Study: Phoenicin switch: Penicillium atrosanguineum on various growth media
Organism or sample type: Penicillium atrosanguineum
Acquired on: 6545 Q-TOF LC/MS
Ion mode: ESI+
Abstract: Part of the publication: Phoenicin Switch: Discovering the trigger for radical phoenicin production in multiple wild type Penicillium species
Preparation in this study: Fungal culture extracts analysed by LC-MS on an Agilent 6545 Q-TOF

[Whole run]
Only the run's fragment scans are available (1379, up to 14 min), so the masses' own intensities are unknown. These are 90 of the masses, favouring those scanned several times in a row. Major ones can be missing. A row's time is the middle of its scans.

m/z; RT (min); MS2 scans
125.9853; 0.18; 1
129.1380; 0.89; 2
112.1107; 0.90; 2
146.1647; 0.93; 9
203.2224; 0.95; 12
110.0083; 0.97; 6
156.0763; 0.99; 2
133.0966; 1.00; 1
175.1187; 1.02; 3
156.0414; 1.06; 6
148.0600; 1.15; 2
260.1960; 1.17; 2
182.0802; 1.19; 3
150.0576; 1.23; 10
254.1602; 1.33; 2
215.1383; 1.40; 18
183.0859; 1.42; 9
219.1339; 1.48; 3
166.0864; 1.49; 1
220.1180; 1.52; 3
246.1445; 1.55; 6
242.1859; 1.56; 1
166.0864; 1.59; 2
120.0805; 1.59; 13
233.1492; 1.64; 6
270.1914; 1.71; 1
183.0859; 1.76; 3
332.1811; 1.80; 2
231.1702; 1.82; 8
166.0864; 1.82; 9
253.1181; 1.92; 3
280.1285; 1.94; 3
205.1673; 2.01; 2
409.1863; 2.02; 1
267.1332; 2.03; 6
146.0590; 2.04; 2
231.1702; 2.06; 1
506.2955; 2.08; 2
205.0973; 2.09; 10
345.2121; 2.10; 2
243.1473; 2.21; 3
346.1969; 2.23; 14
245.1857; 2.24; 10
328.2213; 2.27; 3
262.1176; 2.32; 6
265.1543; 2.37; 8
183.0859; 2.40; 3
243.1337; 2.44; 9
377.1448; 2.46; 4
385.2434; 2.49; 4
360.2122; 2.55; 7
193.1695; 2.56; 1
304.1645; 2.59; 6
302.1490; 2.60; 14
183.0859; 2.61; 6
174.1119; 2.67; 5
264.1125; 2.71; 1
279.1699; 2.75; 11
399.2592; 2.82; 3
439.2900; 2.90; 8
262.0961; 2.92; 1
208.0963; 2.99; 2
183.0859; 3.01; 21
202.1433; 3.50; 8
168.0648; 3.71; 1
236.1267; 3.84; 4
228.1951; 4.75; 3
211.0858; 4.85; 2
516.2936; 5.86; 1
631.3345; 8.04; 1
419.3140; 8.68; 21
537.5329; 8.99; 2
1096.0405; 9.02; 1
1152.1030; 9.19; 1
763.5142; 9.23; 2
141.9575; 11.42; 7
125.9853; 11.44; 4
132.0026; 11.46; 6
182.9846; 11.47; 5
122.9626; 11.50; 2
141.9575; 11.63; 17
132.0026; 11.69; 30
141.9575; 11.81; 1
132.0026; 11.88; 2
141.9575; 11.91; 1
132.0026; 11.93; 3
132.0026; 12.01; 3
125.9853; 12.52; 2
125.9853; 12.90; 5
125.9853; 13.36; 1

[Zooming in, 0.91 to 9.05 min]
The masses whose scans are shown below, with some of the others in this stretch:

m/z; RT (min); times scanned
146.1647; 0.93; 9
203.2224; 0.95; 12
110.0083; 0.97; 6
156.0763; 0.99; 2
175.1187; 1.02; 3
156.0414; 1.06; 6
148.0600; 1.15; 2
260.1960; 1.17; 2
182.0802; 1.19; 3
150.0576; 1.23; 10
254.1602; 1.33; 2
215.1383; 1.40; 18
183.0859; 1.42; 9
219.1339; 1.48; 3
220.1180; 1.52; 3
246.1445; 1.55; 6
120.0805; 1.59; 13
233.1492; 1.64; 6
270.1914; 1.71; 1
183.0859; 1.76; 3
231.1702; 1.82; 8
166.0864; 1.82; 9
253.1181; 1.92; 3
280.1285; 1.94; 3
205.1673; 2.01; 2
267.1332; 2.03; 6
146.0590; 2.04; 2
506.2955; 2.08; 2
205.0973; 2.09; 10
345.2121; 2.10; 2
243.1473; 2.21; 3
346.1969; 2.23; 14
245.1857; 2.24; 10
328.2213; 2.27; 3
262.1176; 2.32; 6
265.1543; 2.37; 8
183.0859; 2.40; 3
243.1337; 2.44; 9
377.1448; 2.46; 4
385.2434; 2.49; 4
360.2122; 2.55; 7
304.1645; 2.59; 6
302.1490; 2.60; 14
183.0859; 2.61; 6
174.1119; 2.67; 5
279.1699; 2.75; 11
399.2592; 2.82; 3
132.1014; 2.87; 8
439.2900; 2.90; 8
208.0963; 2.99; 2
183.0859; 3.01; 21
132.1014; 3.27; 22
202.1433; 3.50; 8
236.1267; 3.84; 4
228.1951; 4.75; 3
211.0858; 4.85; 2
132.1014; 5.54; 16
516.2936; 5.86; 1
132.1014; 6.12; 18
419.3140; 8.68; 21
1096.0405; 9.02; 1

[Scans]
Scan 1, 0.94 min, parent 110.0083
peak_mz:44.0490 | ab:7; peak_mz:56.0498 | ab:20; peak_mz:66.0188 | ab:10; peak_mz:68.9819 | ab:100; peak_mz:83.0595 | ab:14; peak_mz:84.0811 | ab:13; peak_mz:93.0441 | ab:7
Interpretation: Likely inorganic or metal-containing ion. This scan alone may not settle the call. Estimated probability 0.78.

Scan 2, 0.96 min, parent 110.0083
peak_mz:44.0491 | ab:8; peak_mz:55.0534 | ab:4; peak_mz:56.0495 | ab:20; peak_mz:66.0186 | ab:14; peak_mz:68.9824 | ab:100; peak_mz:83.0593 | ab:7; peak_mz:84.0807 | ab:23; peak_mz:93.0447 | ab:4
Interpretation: Likely inorganic or metal-containing ion. This scan alone may not settle the call. Estimated probability 0.78.

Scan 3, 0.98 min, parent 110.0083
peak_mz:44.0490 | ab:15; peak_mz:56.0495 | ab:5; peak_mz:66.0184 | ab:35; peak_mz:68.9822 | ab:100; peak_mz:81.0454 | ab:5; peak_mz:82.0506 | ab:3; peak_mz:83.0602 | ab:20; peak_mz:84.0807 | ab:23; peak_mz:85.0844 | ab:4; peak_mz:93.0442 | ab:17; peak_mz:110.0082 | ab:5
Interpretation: Likely inorganic or metal-containing ion. This scan alone may not settle the call. Estimated probability 0.78.

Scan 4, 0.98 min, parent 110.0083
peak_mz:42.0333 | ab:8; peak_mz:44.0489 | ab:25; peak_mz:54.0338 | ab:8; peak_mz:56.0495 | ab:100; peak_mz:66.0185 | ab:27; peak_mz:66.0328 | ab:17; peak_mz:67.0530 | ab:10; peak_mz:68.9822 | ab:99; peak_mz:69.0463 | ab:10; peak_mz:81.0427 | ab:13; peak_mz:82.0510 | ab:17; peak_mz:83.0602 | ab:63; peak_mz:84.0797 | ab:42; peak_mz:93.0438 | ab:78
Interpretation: Likely inorganic or metal-containing ion. This scan alone may not settle the call. Estimated probability 0.78.

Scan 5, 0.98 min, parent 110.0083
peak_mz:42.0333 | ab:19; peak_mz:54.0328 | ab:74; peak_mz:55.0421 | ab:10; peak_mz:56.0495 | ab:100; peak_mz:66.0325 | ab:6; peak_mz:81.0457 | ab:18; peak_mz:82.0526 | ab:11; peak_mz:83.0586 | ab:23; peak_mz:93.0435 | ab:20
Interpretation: Likely inorganic or metal-containing ion. This scan alone may not settle the call. Estimated probability 0.67.

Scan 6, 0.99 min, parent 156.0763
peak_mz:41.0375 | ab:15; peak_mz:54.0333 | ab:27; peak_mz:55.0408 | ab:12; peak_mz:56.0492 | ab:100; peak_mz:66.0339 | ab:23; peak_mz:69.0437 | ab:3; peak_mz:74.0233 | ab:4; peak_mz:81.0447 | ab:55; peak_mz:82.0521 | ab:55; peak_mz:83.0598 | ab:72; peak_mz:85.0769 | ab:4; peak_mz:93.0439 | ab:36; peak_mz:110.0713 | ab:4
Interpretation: Assigned ions: 93.0439 C5H5N2+, 83.0598 C4H7N2+, 81.0447 C4H5N2+, 56.0492 C3H6N+. [M+H]+ of histidine (C6H9N3O2); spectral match. n1c[nH]c(CC(N)C(=O)O)c1

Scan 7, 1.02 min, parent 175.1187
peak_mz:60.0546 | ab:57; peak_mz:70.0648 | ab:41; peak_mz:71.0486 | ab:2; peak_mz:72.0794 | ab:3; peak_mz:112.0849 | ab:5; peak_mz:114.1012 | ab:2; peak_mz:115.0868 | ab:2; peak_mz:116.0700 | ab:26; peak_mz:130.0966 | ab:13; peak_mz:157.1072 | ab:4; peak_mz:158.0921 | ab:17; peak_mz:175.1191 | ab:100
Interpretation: Losses: H3N (ammonia) to 158.0921. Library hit: Arginine; C6H14N4O2; [M+H]+; N=C(N)NCCCC(N)C(=O)O.

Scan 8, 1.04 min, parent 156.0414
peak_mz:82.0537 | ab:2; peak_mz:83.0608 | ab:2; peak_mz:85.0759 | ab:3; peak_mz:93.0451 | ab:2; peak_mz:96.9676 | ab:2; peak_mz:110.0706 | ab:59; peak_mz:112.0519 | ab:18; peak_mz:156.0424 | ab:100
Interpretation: Losses from the precursor: CO2 to 112.0519. Composition C3H11NO4P+; not identified further. This scan alone may not settle the call.

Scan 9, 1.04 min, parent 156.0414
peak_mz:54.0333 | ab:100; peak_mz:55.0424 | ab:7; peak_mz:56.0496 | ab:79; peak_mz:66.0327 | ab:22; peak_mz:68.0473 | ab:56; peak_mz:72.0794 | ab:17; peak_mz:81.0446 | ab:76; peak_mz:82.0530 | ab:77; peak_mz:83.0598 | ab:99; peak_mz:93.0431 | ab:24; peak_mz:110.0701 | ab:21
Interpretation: Ion formula probably C3H11NO4P+. This scan alone may not settle the call.

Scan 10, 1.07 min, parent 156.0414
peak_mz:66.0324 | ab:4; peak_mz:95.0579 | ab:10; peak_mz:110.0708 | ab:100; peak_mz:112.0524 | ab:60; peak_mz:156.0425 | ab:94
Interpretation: Losses from the precursor: CO2 to 112.0524. Composition C3H11NO4P+; not identified further. This scan alone may not settle the call.

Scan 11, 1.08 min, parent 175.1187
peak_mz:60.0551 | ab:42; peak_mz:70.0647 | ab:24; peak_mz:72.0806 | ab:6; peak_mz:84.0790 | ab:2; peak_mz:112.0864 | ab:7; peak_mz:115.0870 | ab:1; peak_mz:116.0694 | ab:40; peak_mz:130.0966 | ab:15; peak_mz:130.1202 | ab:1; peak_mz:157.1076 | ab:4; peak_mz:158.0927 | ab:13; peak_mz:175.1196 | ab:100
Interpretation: The precursor loses H3N (ammonia) to 158.0927. Neutral formula C6H14N4O2 ([M+H]+); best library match Arginine, SMILES N=C(N)NCCCC(N)C(=O)O.

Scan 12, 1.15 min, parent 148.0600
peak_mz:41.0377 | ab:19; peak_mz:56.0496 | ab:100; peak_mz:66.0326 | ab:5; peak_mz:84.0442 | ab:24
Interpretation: Peaks explained: 84.0442 C4H6NO+, 56.0496 C3H6N+, 41.0377 C3H5+. Composition C5H10NO4+; not identified further. Estimated probability 1.00.

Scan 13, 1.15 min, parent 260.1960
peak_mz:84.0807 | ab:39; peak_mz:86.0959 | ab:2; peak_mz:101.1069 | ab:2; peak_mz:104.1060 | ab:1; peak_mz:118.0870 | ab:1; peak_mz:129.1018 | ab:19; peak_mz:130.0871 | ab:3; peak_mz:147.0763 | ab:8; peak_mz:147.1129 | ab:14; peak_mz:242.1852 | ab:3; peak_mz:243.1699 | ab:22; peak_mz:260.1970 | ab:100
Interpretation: The precursor loses H3N (ammonia) to 243.1699. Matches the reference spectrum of H-Lys-Leu-OH. Formula C12H25N3O3, ion [M+H]+, structure CC(C)CC(NC(=O)C(N)CCCCN)C(=O)O. The isomer Lysyl-Isoleucine (CCC(C)C(NC(=O)C(N)CCCCN)C(=O)O) fits about as well.

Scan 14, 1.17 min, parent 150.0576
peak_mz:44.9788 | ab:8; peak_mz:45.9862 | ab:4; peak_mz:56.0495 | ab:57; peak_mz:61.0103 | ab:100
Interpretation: Assigned product ions: 61.0103 C2H5S+, 56.0495 C3H6N+. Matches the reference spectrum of Methionine. Formula C5H11NO2S, ion [M+H]+, structure CSCCC(N)C(=O)O.

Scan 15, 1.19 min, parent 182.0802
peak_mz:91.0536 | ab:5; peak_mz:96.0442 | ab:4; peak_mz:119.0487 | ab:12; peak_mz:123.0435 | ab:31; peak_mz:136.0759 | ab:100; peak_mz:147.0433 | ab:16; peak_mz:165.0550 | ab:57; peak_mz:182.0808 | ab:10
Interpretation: Assigned product ions: 165.0550 C9H9O3+, 147.0433 C9H7O2+, 136.0759 C8H10NO+, 123.0435 C7H7O2+. C9H11NO3, seen as [M+H]+. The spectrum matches Tyrosine, NC(Cc1ccc(O)cc1)C(=O)O (MSI level 2).

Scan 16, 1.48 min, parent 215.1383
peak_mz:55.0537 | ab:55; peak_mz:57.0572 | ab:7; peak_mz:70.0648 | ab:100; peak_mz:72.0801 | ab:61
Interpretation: Assigned product ions: 72.0801 C4H10N+, 70.0648 C4H8N+, 55.0537 C4H7+. Ion C10H19N2O3+, likely [M+H]+ of C10H18N2O3; structure open. Estimated probability 0.94.

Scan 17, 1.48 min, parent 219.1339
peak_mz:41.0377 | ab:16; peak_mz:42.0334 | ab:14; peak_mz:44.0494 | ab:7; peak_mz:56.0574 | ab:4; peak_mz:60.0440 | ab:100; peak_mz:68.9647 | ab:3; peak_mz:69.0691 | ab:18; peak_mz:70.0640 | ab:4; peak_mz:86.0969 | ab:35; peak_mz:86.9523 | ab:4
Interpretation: Peaks explained: 86.0969 C5H12N+, 69.0691 C5H9+, 60.0440 C2H6NO+, 44.0494 C2H6N+, 42.0334 C2H4N+, 41.0377 C3H5+. Ion C9H19N2O4+, likely [M+H]+ of C9H18N2O4; structure open. Estimated probability 0.98. Class: Carboxylic acids and derivatives.

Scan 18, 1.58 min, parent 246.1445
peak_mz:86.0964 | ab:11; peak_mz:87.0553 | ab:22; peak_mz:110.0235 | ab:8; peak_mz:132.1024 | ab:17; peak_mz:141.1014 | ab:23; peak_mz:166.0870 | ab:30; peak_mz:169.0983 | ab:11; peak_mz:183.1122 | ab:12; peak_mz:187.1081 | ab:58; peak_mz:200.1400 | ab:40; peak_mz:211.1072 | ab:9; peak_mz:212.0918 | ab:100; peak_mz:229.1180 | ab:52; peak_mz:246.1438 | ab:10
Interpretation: Losses from the precursor: NH3 to 229.1180, CH2O2 to 200.1400. Fragment formulas: 229.1180 C10H17N2O4+, 187.1081 C8H15N2O3+. Ion C10H20N3O4+, likely [M+H]+ of C10H19N3O4; structure open. Estimated probability 0.99.

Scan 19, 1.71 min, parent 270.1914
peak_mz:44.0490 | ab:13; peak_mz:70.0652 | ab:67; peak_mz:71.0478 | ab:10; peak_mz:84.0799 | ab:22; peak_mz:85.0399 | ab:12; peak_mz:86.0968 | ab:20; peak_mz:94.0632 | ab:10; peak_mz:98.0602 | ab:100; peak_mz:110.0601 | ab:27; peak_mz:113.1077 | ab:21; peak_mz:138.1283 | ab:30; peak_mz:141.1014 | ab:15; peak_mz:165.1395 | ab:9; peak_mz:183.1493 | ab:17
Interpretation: Low-mass fragments fit 113.1077 C6H13N2+, 85.0399 C3H5N2O+, 84.0799 C5H10N+, 70.0652 C4H8N+, 44.0490 C2H6N+. Possible markers: 84.0799 (lysine or pipecolate immonium), 70.0652 (proline immonium). Ranked ion formulas (unconfirmed): C12H24N5O2+ 0.29. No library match.

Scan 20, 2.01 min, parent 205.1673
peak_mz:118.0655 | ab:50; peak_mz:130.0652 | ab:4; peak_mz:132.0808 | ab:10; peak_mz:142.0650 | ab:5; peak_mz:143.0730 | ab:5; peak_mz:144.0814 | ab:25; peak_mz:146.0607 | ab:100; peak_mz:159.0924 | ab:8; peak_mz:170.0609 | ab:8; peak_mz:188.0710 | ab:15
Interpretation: Formula: undetermined. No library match.

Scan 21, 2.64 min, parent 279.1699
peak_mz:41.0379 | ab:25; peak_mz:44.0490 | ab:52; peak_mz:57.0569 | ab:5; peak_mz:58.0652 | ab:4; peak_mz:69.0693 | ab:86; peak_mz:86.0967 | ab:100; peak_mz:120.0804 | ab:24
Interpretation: Assigned product ions: 86.0967 C5H12N+, 69.0693 C5H9+, 44.0490 C2H6N+, 41.0379 C3H5+. H-Ile-Phe, CCC(C)C(N)C(=O)NC(Cc1ccccc1)C(=O)O or a close isomer (C15H22N2O3, [M+H]+). Estimated probability 0.97.

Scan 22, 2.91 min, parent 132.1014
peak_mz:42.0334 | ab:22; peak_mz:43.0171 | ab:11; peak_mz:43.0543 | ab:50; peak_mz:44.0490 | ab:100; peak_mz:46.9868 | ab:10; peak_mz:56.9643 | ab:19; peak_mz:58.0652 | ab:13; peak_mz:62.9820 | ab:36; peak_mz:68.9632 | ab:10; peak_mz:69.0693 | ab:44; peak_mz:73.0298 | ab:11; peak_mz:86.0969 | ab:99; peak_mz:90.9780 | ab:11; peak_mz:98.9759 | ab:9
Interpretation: Losses from the precursor: CH2O2 to 86.0969. Peaks explained: 86.0969 C5H12N+, 69.0693 C5H9+, 58.0652 C3H8N+, 44.0490 C2H6N+, 43.0543 C3H7+, 42.0334 C2H4N+. Tentatively Leucine, CC(C)CC(N)C(=O)O or a related isomer (C6H13NO2, [M+H]+). Estimated probability 0.53. Class: Carboxylic acids and derivatives.

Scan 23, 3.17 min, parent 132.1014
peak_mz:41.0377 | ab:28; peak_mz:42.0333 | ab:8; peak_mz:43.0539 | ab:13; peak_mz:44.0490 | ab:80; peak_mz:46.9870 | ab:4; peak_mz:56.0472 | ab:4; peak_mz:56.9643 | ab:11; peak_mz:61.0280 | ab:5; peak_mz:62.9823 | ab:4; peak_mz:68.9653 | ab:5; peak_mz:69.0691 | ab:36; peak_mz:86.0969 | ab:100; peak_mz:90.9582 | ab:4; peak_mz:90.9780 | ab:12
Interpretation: Tentative: Leucine (C6H13NO2, [M+H]+), CC(C)CC(N)C(=O)O, or a close isomer. The spectrum does not separate it from Isoleucine (CCC(C)C(N)C(=O)O).

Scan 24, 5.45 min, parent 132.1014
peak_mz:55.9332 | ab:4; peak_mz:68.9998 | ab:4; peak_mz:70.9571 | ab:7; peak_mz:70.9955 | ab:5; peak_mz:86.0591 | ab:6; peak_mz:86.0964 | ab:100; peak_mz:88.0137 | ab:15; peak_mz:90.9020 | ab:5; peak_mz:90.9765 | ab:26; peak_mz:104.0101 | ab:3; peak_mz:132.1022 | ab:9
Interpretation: Losses from the precursor: CH2O2 to 86.0964. Tentatively Leucine, CC(C)CC(N)C(=O)O or a related isomer (C6H13NO2, [M+H]+). Estimated probability 0.51. Class: Carboxylic acids and derivatives. This scan alone may not settle the call.

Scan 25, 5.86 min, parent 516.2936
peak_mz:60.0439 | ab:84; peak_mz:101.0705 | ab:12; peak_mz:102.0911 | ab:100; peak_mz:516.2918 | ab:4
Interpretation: Low-mass fragments fit 101.0705 C4H9N2O+, 60.0439 C2H6NO+. Formula: undetermined. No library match.

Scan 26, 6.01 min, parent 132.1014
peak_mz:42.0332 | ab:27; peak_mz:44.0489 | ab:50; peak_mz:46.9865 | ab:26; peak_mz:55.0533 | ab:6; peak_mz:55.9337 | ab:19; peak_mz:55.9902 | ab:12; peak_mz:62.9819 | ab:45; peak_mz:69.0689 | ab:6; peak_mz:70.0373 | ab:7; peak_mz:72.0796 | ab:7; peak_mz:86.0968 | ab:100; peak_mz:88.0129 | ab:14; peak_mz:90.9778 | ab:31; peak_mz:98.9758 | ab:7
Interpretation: Losses from the precursor: CH2O2 to 86.0968. Tentatively Leucine, CC(C)CC(N)C(=O)O or a related isomer (C6H13NO2, [M+H]+). This scan alone may not settle the call. Estimated probability 0.51.

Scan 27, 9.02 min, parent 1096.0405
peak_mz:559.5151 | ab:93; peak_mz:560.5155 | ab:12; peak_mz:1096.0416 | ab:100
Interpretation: Composition C68H136N4NaO4+; not identified further. This ion alone may not settle the call. Some main peaks are unassigned, so the spectrum may be mixed.

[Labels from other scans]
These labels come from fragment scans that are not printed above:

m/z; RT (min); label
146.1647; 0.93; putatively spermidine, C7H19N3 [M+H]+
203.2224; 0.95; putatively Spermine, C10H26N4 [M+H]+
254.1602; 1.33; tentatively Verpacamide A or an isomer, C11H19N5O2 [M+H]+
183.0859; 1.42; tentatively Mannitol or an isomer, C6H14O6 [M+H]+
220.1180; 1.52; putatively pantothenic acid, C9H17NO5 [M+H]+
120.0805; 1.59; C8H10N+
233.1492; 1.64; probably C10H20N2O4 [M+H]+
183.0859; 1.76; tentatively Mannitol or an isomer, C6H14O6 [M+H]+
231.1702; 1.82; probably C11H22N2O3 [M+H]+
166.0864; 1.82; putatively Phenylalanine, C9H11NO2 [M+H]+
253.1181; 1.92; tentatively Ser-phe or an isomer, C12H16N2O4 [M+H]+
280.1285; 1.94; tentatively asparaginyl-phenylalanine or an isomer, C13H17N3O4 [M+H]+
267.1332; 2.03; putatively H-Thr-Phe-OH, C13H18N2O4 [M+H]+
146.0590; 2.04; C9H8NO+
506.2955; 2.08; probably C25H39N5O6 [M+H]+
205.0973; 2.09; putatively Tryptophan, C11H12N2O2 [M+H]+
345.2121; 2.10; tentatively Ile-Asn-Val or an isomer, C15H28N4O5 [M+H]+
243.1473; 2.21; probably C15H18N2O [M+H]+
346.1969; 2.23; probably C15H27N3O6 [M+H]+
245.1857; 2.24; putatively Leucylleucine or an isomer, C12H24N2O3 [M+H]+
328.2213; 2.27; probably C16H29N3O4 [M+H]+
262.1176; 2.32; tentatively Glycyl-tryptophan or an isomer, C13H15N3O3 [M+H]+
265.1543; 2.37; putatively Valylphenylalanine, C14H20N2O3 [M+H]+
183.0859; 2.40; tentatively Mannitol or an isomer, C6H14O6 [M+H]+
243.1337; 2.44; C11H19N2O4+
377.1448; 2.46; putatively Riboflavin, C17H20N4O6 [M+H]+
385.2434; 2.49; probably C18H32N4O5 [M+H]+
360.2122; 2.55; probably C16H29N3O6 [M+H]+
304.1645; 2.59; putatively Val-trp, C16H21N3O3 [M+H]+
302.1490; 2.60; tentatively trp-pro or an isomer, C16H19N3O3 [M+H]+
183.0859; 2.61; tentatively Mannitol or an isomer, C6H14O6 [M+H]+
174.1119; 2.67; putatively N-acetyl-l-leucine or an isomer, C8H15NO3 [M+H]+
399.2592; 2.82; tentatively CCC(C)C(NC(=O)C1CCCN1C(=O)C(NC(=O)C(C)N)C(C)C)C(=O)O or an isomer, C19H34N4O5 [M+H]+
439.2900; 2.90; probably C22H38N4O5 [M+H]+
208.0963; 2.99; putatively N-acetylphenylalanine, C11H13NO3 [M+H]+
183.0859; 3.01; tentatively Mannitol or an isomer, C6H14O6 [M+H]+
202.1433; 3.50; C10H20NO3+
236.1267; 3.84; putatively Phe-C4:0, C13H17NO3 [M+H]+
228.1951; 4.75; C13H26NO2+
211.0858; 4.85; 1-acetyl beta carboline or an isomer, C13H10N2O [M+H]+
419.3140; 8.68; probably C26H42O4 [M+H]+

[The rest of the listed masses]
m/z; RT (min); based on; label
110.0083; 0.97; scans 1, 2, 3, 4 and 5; probably an inorganic or metal-containing ion
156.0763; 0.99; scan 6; putatively histidine, C6H9N3O2 [M+H]+
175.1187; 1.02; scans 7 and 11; putatively Arginine, C6H14N4O2 [M+H]+
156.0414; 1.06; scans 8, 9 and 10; probably C3H11NO4P+
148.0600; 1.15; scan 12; C5H10NO4+
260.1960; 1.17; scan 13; putatively H-Lys-Leu-OH or an isomer, C12H25N3O3 [M+H]+
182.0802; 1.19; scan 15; putatively Tyrosine, C9H11NO3 [M+H]+
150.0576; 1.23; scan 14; putatively Methionine, C5H11NO2S [M+H]+
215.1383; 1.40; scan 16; probably C10H18N2O3 [M+H]+
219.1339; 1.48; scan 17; probably C9H18N2O4 [M+H]+
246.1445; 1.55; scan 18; probably C10H19N3O4 [M+H]+
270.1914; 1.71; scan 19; unknown
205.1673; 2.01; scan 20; unknown
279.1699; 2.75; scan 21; H-Ile-Phe or an isomer, C15H22N2O3 [M+H]+
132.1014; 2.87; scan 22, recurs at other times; tentatively Leucine or an isomer, C6H13NO2 [M+H]+ (perhaps background, or a peak's tail)
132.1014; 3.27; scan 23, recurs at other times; tentatively Leucine or an isomer, C6H13NO2 [M+H]+ (perhaps background, or a peak's tail)
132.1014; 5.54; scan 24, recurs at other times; tentatively Leucine or an isomer, C6H13NO2 [M+H]+ (perhaps background, or a peak's tail)
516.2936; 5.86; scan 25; unknown
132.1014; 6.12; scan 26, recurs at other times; tentatively Leucine or an isomer, C6H13NO2 [M+H]+ (perhaps background, or a peak's tail)
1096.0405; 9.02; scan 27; probably C68H136N4NaO4+ (the spectrum may be mixed)